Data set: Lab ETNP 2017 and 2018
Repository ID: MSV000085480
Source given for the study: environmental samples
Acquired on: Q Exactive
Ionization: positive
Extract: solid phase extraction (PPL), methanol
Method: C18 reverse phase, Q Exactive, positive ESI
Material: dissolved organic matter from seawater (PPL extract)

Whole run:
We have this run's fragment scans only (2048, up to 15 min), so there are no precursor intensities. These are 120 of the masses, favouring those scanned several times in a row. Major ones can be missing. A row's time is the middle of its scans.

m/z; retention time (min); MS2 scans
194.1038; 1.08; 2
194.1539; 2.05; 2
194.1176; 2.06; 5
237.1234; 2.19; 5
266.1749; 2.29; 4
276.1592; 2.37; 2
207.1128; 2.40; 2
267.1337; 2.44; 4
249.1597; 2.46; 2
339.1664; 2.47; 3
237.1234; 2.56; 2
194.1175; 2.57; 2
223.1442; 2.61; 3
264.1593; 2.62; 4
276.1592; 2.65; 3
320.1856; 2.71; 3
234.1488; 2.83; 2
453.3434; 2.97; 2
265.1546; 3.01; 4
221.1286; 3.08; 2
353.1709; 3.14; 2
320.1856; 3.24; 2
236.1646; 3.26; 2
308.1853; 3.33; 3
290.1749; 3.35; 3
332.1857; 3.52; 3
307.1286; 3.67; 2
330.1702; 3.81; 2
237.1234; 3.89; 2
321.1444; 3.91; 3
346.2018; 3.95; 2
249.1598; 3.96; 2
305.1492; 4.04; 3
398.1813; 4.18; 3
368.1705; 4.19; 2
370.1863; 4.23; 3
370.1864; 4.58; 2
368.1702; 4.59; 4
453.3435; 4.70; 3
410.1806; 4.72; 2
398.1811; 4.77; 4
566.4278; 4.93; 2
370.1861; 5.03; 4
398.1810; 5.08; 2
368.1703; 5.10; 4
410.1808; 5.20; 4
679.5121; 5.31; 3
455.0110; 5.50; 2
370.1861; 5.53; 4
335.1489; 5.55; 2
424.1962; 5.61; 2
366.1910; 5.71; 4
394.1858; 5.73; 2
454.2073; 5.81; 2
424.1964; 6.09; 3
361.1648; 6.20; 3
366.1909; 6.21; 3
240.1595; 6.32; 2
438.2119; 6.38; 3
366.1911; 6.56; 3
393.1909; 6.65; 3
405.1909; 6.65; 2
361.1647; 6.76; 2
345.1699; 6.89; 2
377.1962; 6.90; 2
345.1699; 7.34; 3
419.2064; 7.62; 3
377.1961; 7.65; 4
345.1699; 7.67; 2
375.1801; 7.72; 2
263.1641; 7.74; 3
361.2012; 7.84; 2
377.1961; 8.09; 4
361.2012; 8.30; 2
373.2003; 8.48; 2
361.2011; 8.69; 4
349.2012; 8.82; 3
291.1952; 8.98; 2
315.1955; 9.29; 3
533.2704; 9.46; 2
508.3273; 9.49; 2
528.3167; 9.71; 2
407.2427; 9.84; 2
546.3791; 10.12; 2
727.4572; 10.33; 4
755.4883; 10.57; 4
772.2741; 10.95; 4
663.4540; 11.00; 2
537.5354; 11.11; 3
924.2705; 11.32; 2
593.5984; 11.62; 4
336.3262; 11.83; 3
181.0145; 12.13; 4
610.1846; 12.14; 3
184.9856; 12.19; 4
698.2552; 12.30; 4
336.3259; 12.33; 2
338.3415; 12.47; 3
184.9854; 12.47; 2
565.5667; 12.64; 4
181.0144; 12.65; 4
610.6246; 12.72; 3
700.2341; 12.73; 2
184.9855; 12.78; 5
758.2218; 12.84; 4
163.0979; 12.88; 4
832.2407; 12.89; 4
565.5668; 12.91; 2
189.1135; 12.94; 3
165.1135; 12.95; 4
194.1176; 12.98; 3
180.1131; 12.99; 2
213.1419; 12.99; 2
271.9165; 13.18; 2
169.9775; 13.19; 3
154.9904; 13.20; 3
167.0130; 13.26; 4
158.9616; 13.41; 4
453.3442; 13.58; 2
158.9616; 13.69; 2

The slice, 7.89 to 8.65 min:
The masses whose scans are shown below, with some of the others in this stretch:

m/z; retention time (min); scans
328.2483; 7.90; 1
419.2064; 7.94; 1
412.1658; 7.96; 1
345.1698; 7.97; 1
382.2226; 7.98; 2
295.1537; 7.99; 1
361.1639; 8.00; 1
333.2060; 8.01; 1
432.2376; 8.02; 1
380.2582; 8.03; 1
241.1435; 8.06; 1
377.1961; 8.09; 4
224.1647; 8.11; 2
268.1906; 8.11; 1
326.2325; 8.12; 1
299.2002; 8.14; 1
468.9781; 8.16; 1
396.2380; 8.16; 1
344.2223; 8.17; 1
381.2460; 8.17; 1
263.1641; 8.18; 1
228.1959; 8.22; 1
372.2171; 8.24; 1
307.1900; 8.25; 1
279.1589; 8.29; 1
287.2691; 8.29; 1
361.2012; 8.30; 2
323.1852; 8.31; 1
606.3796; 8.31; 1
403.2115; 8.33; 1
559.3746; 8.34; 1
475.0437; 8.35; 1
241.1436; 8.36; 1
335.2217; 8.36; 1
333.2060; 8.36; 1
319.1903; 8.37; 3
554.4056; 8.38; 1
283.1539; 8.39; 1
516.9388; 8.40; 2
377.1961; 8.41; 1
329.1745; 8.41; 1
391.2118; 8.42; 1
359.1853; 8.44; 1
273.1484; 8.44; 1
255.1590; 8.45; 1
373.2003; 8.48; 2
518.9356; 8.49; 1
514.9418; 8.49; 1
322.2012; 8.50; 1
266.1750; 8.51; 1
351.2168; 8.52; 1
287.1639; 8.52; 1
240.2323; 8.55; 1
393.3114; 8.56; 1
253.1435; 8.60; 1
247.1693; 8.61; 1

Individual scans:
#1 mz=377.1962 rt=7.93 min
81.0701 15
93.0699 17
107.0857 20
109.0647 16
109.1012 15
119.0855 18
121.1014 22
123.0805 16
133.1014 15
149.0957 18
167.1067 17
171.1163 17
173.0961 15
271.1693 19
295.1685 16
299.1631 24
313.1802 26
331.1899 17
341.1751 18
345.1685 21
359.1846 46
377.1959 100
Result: Ion C21H29O6+, likely [M+H]+ of C21H28O6; structure open. Likely class: Prenol lipids.
Fragment ions:
m/z 377.1959 C21H29O6+ precursor
m/z 359.1846 C21H27O5+ (H2O lost)
m/z 345.1685 C20H25O5+ (CH4O lost)
m/z 341.1751 C21H25O4+ (2 H2O lost)
m/z 331.1899 C20H27O4+ (CH2O2 lost)
m/z 313.1802 C20H25O3+ (CH2O2 + H2O lost)
m/z 295.1685 C20H23O2+
m/z 271.1693 C18H23O2+
m/z 173.0961 C12H13O+
m/z 171.1163 C13H15+
m/z 167.1067 C10H15O2+
m/z 149.0957 C10H13O+
m/z 133.1014 C10H13+
m/z 123.0805 C8H11O+
m/z 121.1014 C9H13+
m/z 119.0855 C9H11+
m/z 109.1012 C8H13+
m/z 109.0647 C7H9O+
m/z 107.0857 C8H11+
m/z 93.0699 C7H9+
m/z 81.0701 C6H9+

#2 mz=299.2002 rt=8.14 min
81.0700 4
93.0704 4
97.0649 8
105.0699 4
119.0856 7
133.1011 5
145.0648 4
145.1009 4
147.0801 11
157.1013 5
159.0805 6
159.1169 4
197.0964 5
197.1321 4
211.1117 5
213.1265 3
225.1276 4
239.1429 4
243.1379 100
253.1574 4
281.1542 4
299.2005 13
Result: Ion formula probably C20H27O2+.
Fragment ions:
m/z 299.2005 C20H27O2+ precursor
m/z 243.1379 C16H19O2+ (C4H8 lost)
m/z 211.1117 C15H15O+ (C5H12O lost)
m/z 197.1321 C15H17+
m/z 197.0964 C14H13O+
m/z 159.1169 C12H15+
m/z 159.0805 C11H11O+
m/z 157.1013 C12H13+
m/z 147.0801 C10H11O+
m/z 145.1009 C11H13+
m/z 145.0648 C10H9O+
m/z 133.1011 C10H13+
m/z 119.0856 C9H11+
m/z 105.0699 C8H9+
m/z 97.0649 C6H9O+
Ranked candidates:
Cafestol, CC12CCc3occc3C1CCC13CC(CCC12)C(O)(CO)C3 as [M+H-H2O]+: 0.06
C=CC1(C)C=C2CCC3C(C)(C)C(=O)CCC3(C)C2=CC1=O as [M+H]+: 0.04
not listed: 0.90

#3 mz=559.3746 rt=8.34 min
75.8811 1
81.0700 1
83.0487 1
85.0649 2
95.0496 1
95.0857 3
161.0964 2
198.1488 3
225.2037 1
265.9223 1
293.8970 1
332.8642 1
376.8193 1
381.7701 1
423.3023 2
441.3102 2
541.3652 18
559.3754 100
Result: Ion C32H51N2O6+; neutral C32H50N2O6, RDBE 9; structure open.
Fragment ions:
m/z 559.3754 C32H51N2O6+ precursor
m/z 541.3652 C32H49N2O5+ (H2O lost)
m/z 441.3102 C27H41N2O3+
m/z 198.1488 C11H20NO2+
m/z 161.0964 C11H13O+
m/z 95.0857 C7H11+
m/z 95.0496 C6H7O+
m/z 85.0649 C5H9O+
m/z 83.0487 C5H7O+
m/z 81.0700 C6H9+

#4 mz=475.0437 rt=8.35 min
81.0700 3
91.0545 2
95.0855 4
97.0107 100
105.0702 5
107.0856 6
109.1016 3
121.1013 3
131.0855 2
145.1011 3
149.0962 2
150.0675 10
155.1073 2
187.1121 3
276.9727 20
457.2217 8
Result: Low-mass fragments fit 107.0856 C8H11+, 105.0702 C8H9+. Formula: undetermined. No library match.

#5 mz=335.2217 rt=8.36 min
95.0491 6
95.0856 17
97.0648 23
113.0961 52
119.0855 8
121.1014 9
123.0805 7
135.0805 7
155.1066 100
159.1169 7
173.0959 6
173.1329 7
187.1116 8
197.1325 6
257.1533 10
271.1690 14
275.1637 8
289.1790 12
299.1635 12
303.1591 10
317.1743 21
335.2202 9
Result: Composition C20H31O4+; not identified further.
Fragment ions:
m/z 335.2202 C20H31O4+ precursor
m/z 289.1790 C18H25O3+ (C2H6O lost)
m/z 275.1637 C17H23O3+ (C3H8O lost)
m/z 271.1690 C18H23O2+
m/z 257.1533 C17H21O2+
m/z 187.1116 C13H15O+
m/z 173.1329 C13H17+
m/z 173.0959 C12H13O+
m/z 159.1169 C12H15+
m/z 155.1066 C9H15O2+
m/z 135.0805 C9H11O+
m/z 123.0805 C8H11O+
m/z 121.1014 C9H13+
m/z 119.0855 C9H11+
m/z 113.0961 C7H13O+
m/z 97.0648 C6H9O+
m/z 95.0856 C7H11+
m/z 95.0491 C6H7O+

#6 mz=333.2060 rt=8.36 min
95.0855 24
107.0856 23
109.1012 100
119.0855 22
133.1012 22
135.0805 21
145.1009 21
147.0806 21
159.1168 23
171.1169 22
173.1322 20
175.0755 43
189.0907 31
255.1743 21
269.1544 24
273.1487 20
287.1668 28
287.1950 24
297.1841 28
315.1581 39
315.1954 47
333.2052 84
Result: Composition C20H29O4+; not identified further.
Fragment ions:
m/z 333.2052 C20H29O4+ precursor
m/z 315.1954 C20H27O3+ (H2O lost)
m/z 297.1841 C20H25O2+ (2 H2O lost)
m/z 273.1487 C17H21O3+ (C3H8O lost)
m/z 269.1544 C18H21O2+
m/z 255.1743 C18H23O+ (C2H6O3 lost)
m/z 189.0907 C12H13O2+
m/z 175.0755 C11H11O2+
m/z 173.1322 C13H17+
m/z 171.1169 C13H15+
m/z 159.1168 C12H15+
m/z 147.0806 C10H11O+
m/z 145.1009 C11H13+
m/z 135.0805 C9H11O+
m/z 133.1012 C10H13+
m/z 119.0855 C9H11+
m/z 109.1012 C8H13+
m/z 107.0856 C8H11+
m/z 95.0855 C7H11+

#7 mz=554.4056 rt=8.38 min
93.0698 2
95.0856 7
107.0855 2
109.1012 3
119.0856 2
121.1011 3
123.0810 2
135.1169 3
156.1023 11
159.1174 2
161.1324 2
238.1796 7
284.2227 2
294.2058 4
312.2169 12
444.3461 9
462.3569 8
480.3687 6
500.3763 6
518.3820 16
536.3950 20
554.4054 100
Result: Ion C31H56NO7+, likely [M+H]+ of C31H55NO7; structure open.
Fragment ions:
m/z 554.4054 C31H56NO7+ precursor
m/z 536.3950 C31H54NO6+ (H2O lost)
m/z 480.3687 C28H50NO5+ (C3H6O2 lost)
m/z 462.3569 C28H48NO4+ (C3H8O3 lost)
m/z 444.3461 C28H46NO3+
m/z 312.2169 C17H30NO4+
m/z 294.2058 C17H28NO3+
m/z 284.2227 C16H30NO3+
m/z 238.1796 C14H24NO2+
m/z 161.1324 C12H17+
m/z 159.1174 C12H15+
m/z 156.1023 C8H14NO2+
m/z 135.1169 C10H15+
m/z 123.0810 C8H11O+
m/z 121.1011 C9H13+
m/z 119.0856 C9H11+
m/z 109.1012 C8H13+
m/z 107.0855 C8H11+
m/z 95.0856 C7H11+
m/z 93.0698 C7H9+

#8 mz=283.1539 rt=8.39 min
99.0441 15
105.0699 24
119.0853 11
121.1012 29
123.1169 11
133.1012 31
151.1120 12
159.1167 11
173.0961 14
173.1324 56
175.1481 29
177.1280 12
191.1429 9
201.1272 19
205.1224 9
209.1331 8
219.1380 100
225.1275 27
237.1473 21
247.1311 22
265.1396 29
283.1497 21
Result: Ion C15H23O5+, likely [M+H]+ of C15H22O5; structure open.
Fragment ions:
m/z 219.1380 C14H19O2+ (CH2O2 + H2O lost)
m/z 205.1224 C13H17O2+ (C2H6O3 lost)
m/z 201.1272 C14H17O+
m/z 191.1429 C13H19O+ (C2H4O4 lost)
m/z 177.1280 C12H17O+
m/z 175.1481 C13H19+
m/z 173.1324 C13H17+
m/z 173.0961 C12H13O+
m/z 159.1167 C12H15+
m/z 151.1120 C10H15O+
m/z 133.1012 C10H13+
m/z 123.1169 C9H15+
m/z 121.1012 C9H13+
m/z 119.0853 C9H11+
m/z 105.0699 C8H9+
m/z 99.0441 C5H7O2+

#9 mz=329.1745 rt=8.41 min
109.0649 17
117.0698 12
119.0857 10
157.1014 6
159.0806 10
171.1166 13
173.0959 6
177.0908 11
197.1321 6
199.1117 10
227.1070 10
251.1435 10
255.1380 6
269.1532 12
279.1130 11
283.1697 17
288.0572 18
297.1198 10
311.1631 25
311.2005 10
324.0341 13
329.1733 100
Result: Composition C20H25O4+; not identified further.
Fragment ions:
m/z 329.1733 C20H25O4+ precursor
m/z 283.1697 C19H23O2+ (CH2O2 lost)
m/z 269.1532 C18H21O2+ (C2H4O2 lost)
m/z 255.1380 C17H19O2+ (C3H6O2 lost)
m/z 251.1435 C18H19O+ (C2H6O3 lost)
m/z 227.1070 C15H15O2+
m/z 199.1117 C14H15O+
m/z 197.1321 C15H17+
m/z 177.0908 C11H13O2+
m/z 173.0959 C12H13O+
m/z 171.1166 C13H15+
m/z 159.0806 C11H11O+
m/z 157.1014 C12H13+
m/z 119.0857 C9H11+
m/z 117.0698 C9H9+
m/z 109.0649 C7H9O+

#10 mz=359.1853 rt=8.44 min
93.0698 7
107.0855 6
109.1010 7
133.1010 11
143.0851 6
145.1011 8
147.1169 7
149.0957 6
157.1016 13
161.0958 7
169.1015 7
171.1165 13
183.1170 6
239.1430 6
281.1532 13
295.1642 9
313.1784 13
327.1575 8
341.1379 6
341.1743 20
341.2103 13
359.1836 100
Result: Composition C21H27O5+; not identified further.
Fragment ions:
m/z 359.1836 C21H27O5+ precursor
m/z 341.1743 C21H25O4+ (H2O lost)
m/z 281.1532 C19H21O2+ (C2H6O3 lost)
m/z 239.1430 C17H19O+
m/z 183.1170 C14H15+
m/z 171.1165 C13H15+
m/z 169.1015 C13H13+
m/z 161.0958 C11H13O+
m/z 157.1016 C12H13+
m/z 149.0957 C10H13O+
m/z 147.1169 C11H15+
m/z 145.1011 C11H13+
m/z 143.0851 C11H11+
m/z 133.1010 C10H13+
m/z 109.1010 C8H13+
m/z 107.0855 C8H11+
m/z 93.0698 C7H9+

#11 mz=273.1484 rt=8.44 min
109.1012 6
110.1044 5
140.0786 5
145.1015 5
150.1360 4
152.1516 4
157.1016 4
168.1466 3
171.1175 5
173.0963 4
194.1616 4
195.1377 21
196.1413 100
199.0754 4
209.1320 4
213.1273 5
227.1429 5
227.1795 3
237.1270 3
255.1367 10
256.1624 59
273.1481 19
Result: Composition C17H21O3+; not identified further. A better scan would help confirm this. Some main peaks are unassigned, so the spectrum may be mixed.

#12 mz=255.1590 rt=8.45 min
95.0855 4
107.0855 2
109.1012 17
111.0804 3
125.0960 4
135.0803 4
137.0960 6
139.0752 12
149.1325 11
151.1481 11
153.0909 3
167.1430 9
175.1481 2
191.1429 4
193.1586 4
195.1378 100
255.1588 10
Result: Composition C14H23O4+; not identified further.
Fragment ions:
m/z 255.1588 C14H23O4+ precursor
m/z 195.1378 C12H19O2+ (C2H4O2 lost)
m/z 193.1586 C13H21O+ (CH2O3 lost)
m/z 167.1430 C11H19O+ (C3H4O3 lost)
m/z 151.1481 C11H19+
m/z 149.1325 C11H17+
m/z 139.0752 C8H11O2+
m/z 137.0960 C9H13O+
m/z 125.0960 C8H13O+
m/z 109.1012 C8H13+
m/z 95.0855 C7H11+

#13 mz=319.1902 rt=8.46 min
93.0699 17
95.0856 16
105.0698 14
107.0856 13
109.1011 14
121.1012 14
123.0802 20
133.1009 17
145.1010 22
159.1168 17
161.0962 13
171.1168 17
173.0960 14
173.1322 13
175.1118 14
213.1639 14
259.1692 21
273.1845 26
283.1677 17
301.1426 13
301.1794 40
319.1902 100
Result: Composition C19H27O4+; not identified further.
Fragment ions:
m/z 319.1902 C19H27O4+ precursor
m/z 301.1794 C19H25O3+ (H2O lost)
m/z 273.1845 C18H25O2+ (CH2O2 lost)
m/z 259.1692 C17H23O2+ (C2H4O2 lost)
m/z 213.1639 C16H21+
m/z 175.1118 C12H15O+
m/z 173.1322 C13H17+
m/z 173.0960 C12H13O+
m/z 171.1168 C13H15+
m/z 161.0962 C11H13O+
m/z 159.1168 C12H15+
m/z 145.1010 C11H13+
m/z 133.1009 C10H13+
m/z 123.0802 C8H11O+
m/z 121.1012 C9H13+
m/z 109.1011 C8H13+
m/z 107.0856 C8H11+
m/z 105.0698 C8H9+
m/z 95.0856 C7H11+
m/z 93.0699 C7H9+

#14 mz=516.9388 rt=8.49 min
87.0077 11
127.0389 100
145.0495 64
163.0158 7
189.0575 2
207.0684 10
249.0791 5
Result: Low-mass fragments fit 145.0495 C6H9O4+, 127.0389 C6H7O3+, 87.0077 C3H3O3+. Formula: undetermined. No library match.

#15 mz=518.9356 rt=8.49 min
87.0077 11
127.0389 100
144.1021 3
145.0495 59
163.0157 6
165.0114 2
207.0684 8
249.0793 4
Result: Low-mass fragments fit 145.0495 C6H9O4+, 127.0389 C6H7O3+, 87.0077 C3H3O3+. Formula: undetermined. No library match.

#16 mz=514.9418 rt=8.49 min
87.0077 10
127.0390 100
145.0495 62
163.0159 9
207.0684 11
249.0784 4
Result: Low-mass fragments fit 145.0495 C6H9O4+, 127.0390 C6H7O3+, 87.0077 C3H3O3+. Formula: undetermined. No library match.

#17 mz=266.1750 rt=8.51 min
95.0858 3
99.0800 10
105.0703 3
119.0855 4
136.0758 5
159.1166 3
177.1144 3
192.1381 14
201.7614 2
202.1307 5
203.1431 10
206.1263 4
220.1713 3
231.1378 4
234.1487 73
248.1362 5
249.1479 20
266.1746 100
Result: Composition C15H24NO3+; not identified further.
Fragment ions:
m/z 266.1746 C15H24NO3+ precursor
m/z 249.1479 C15H21O3+ (NH3 lost)
m/z 234.1487 C14H20NO2+ (CH4O lost)
m/z 231.1378 C15H19O2+ (H2O + NH3 lost)
m/z 203.1431 C14H19O+ (CH5NO2 lost)
m/z 192.1381 C12H18NO+ (C3H6O2 lost)
m/z 136.0758 C8H10NO+
m/z 119.0855 C9H11+
m/z 105.0703 C8H9+
m/z 99.0800 C6H11O+
m/z 95.0858 C7H11+

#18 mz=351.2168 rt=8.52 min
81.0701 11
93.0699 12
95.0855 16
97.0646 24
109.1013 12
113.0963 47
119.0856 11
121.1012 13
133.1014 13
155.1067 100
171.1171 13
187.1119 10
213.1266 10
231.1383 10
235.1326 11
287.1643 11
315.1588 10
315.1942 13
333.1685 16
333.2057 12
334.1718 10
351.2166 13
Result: Composition C20H31O5+; not identified further.
Fragment ions:
m/z 351.2166 C20H31O5+ precursor
m/z 333.2057 C20H29O4+ (H2O lost)
m/z 287.1643 C18H23O3+
m/z 235.1326 C14H19O3+
m/z 231.1383 C15H19O2+
m/z 187.1119 C13H15O+
m/z 171.1171 C13H15+
m/z 155.1067 C9H15O2+
m/z 133.1014 C10H13+
m/z 121.1012 C9H13+
m/z 119.0856 C9H11+
m/z 113.0963 C7H13O+
m/z 109.1013 C8H13+
m/z 97.0646 C6H9O+
m/z 95.0855 C7H11+
m/z 93.0699 C7H9+
m/z 81.0701 C6H9+

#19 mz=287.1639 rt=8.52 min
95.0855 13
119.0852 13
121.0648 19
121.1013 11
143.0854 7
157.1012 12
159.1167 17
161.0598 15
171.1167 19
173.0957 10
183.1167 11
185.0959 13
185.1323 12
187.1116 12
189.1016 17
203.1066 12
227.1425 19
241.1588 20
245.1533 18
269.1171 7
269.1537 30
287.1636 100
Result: Composition C18H23O3+; not identified further.
Fragment ions:
m/z 287.1636 C18H23O3+ precursor
m/z 269.1537 C18H21O2+ (H2O lost)
m/z 245.1533 C16H21O2+ (C2H2O lost)
m/z 241.1588 C17H21O+ (CH2O2 lost)
m/z 227.1425 C16H19O+ (C2H4O2 lost)
m/z 203.1066 C13H15O2+ (C5H8O lost)
m/z 187.1116 C13H15O+
m/z 185.1323 C14H17+
m/z 185.0959 C13H13O+
m/z 183.1167 C14H15+
m/z 173.0957 C12H13O+
m/z 171.1167 C13H15+
m/z 161.0598 C10H9O2+
m/z 159.1167 C12H15+
m/z 157.1012 C12H13+
m/z 143.0854 C11H11+
m/z 121.1013 C9H13+
m/z 121.0648 C8H9O+
m/z 119.0852 C9H11+
m/z 95.0855 C7H11+

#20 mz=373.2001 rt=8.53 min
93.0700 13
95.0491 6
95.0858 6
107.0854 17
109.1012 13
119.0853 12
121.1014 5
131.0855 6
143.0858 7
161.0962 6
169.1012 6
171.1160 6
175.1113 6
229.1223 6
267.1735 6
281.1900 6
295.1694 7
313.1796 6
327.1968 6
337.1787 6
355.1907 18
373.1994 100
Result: Ion formula probably C22H29O5+.
Fragment ions:
m/z 373.1994 C22H29O5+ precursor
m/z 355.1907 C22H27O4+ (H2O lost)
m/z 337.1787 C22H25O3+ (2 H2O lost)
m/z 313.1796 C20H25O3+ (C2H4O2 lost)
m/z 295.1694 C20H23O2+ (C2H6O3 lost)
m/z 281.1900 C20H25O+ (C2H4O4 lost)
m/z 267.1735 C19H23O+
m/z 229.1223 C15H17O2+
m/z 175.1113 C12H15O+
m/z 171.1160 C13H15+
m/z 169.1012 C13H13+
m/z 161.0962 C11H13O+
m/z 143.0858 C11H11+
m/z 131.0855 C10H11+
m/z 121.1014 C9H13+
m/z 119.0853 C9H11+
m/z 109.1012 C8H13+
m/z 107.0854 C8H11+
m/z 95.0858 C7H11+
m/z 95.0491 C6H7O+
m/z 93.0700 C7H9+

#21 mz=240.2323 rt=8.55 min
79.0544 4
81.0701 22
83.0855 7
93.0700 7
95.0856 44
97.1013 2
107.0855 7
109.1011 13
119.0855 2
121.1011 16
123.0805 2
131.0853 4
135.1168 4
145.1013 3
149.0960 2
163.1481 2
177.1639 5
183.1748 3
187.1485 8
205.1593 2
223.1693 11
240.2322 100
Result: Composition C15H30NO+; not identified further.
Fragment ions:
m/z 240.2322 C15H30NO+ precursor
m/z 183.1748 C12H23O+ (C3H7N lost)
m/z 177.1639 C13H21+
m/z 121.1011 C9H13+
m/z 109.1011 C8H13+
m/z 107.0855 C8H11+
m/z 97.1013 C7H13+
m/z 95.0856 C7H11+
m/z 93.0700 C7H9+
m/z 83.0855 C6H11+
m/z 81.0701 C6H9+
m/z 79.0544 C6H7+

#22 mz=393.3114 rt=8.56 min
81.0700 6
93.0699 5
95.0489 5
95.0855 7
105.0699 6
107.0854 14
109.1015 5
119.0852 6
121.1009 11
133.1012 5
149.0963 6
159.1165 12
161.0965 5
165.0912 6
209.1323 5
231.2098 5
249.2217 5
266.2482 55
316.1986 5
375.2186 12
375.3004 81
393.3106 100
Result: Composition C23H41N2O3+; not identified further.
Fragment ions:
m/z 393.3106 C23H41N2O3+ precursor
m/z 375.3004 C23H39N2O2+ (H2O lost)
m/z 266.2482 C17H32NO+
m/z 249.2217 C17H29O+
m/z 231.2098 C17H27+
m/z 209.1323 C16H17+
m/z 165.0912 C10H13O2+
m/z 161.0965 C11H13O+
m/z 159.1165 C12H15+
m/z 149.0963 C10H13O+
m/z 133.1012 C10H13+
m/z 121.1009 C9H13+
m/z 119.0852 C9H11+
m/z 109.1015 C8H13+
m/z 107.0854 C8H11+
m/z 105.0699 C8H9+
m/z 95.0855 C7H11+
m/z 95.0489 C6H7O+
m/z 93.0699 C7H9+
m/z 81.0700 C6H9+

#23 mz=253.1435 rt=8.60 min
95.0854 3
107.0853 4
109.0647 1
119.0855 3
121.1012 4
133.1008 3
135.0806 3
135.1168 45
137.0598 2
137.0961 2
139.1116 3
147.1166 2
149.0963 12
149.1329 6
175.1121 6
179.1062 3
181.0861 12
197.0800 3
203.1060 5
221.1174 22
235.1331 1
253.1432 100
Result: Ion C14H21O4+, likely [M+H]+ of C14H20O4; structure open.
Fragment ions:
m/z 253.1432 C14H21O4+ precursor
m/z 221.1174 C13H17O3+ (CH4O lost)
m/z 203.1060 C13H15O2+
m/z 197.0800 C10H13O4+ (C4H8 lost)
m/z 181.0861 C10H13O3+ (C4H8O lost)
m/z 179.1062 C11H15O2+ (C3H6O2 lost)
m/z 175.1121 C12H15O+ (C2H6O3 lost)
m/z 149.1329 C11H17+
m/z 149.0963 C10H13O+
m/z 139.1116 C9H15O+
m/z 135.1168 C10H15+
m/z 135.0806 C9H11O+
m/z 133.1008 C10H13+
m/z 121.1012 C9H13+
m/z 119.0855 C9H11+
m/z 107.0853 C8H11+
m/z 95.0854 C7H11+

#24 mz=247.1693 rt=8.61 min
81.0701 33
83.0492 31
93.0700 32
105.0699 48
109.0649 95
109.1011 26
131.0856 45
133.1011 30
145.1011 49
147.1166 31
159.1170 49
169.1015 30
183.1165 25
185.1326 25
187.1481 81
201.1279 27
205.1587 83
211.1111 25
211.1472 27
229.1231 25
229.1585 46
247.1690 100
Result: Composition C16H23O2+; not identified further.
Fragment ions:
m/z 247.1690 C16H23O2+ precursor
m/z 229.1585 C16H21O+ (H2O lost)
m/z 211.1472 C16H19+ (2 H2O lost)
m/z 205.1587 C14H21O+ (C2H2O lost)
m/z 201.1279 C14H17O+ (C2H6O lost)
m/z 187.1481 C14H19+ (C2H4O2 lost)
m/z 185.1326 C14H17+ (C2H6O2 lost)
m/z 183.1165 C14H15+
m/z 169.1015 C13H13+
m/z 159.1170 C12H15+ (C4H8O2 lost)
m/z 147.1166 C11H15+
m/z 145.1011 C11H13+
m/z 133.1011 C10H13+
m/z 131.0856 C10H11+
m/z 109.1011 C8H13+
m/z 109.0649 C7H9O+
m/z 105.0699 C8H9+
m/z 93.0700 C7H9+
m/z 83.0492 C5H7O+
m/z 81.0701 C6H9+

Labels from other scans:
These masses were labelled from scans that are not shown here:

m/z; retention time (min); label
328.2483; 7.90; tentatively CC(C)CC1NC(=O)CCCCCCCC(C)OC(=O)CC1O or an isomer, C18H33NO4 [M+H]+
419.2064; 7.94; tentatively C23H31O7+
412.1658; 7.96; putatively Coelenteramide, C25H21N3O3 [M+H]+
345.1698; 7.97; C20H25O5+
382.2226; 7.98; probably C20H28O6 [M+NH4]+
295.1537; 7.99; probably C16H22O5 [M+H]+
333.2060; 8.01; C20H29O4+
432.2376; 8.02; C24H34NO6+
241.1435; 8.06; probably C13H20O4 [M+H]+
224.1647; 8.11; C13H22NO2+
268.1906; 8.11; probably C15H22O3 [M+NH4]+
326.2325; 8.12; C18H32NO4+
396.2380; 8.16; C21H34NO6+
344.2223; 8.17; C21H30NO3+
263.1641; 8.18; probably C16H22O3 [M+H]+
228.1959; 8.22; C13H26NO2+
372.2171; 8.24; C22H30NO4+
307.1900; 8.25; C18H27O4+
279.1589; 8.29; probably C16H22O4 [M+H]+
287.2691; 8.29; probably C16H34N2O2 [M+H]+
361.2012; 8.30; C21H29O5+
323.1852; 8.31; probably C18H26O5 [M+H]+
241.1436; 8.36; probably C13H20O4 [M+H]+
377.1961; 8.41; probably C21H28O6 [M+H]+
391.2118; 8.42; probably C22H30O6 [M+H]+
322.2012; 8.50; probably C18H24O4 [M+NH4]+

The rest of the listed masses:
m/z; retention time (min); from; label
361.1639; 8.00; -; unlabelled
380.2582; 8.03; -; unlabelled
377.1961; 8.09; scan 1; probably C21H28O6 [M+H]+
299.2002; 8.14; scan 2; tentatively C20H27O2+
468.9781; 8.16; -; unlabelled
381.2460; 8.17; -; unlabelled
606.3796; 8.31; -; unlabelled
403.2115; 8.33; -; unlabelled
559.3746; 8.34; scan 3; C32H51N2O6+
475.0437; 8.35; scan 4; unlabelled
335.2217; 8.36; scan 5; C20H31O4+
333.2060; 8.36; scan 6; C20H29O4+
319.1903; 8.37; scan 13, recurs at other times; C19H27O4+ (perhaps background, or a peak's tail)
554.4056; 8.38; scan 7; probably C31H55NO7 [M+H]+
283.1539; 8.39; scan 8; probably C15H22O5 [M+H]+
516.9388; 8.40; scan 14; unlabelled
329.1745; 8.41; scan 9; C20H25O4+
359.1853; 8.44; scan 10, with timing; probably [M+H-H2O]+ of the molecule that gives 377.1961 (C21H28O6)
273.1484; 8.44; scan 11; probably C17H21O3+ (the spectrum may be mixed)
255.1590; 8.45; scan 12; C14H23O4+
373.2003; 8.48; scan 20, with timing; probably [M+H-H2O]+ of the molecule that gives 391.2118 (C22H30O6)
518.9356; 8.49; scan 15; unlabelled
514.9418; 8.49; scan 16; unlabelled
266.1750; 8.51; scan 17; C15H24NO3+
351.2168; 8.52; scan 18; C20H31O5+
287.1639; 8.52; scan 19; C18H23O3+
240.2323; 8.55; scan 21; C15H30NO+
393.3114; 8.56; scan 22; C23H41N2O3+
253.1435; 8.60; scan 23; probably C14H20O4 [M+H]+
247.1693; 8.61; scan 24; C16H23O2+

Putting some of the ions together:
- At 8.41 min, 2 masses probably come from one molecule, C21H28O6: 377.1961 [M+H]+ and 359.1853 [M+H-H2O]+.
- At 8.42 min, 2 masses probably come from one molecule, C22H30O6: 391.2118 [M+H]+ and 373.2003 [M+H-H2O]+.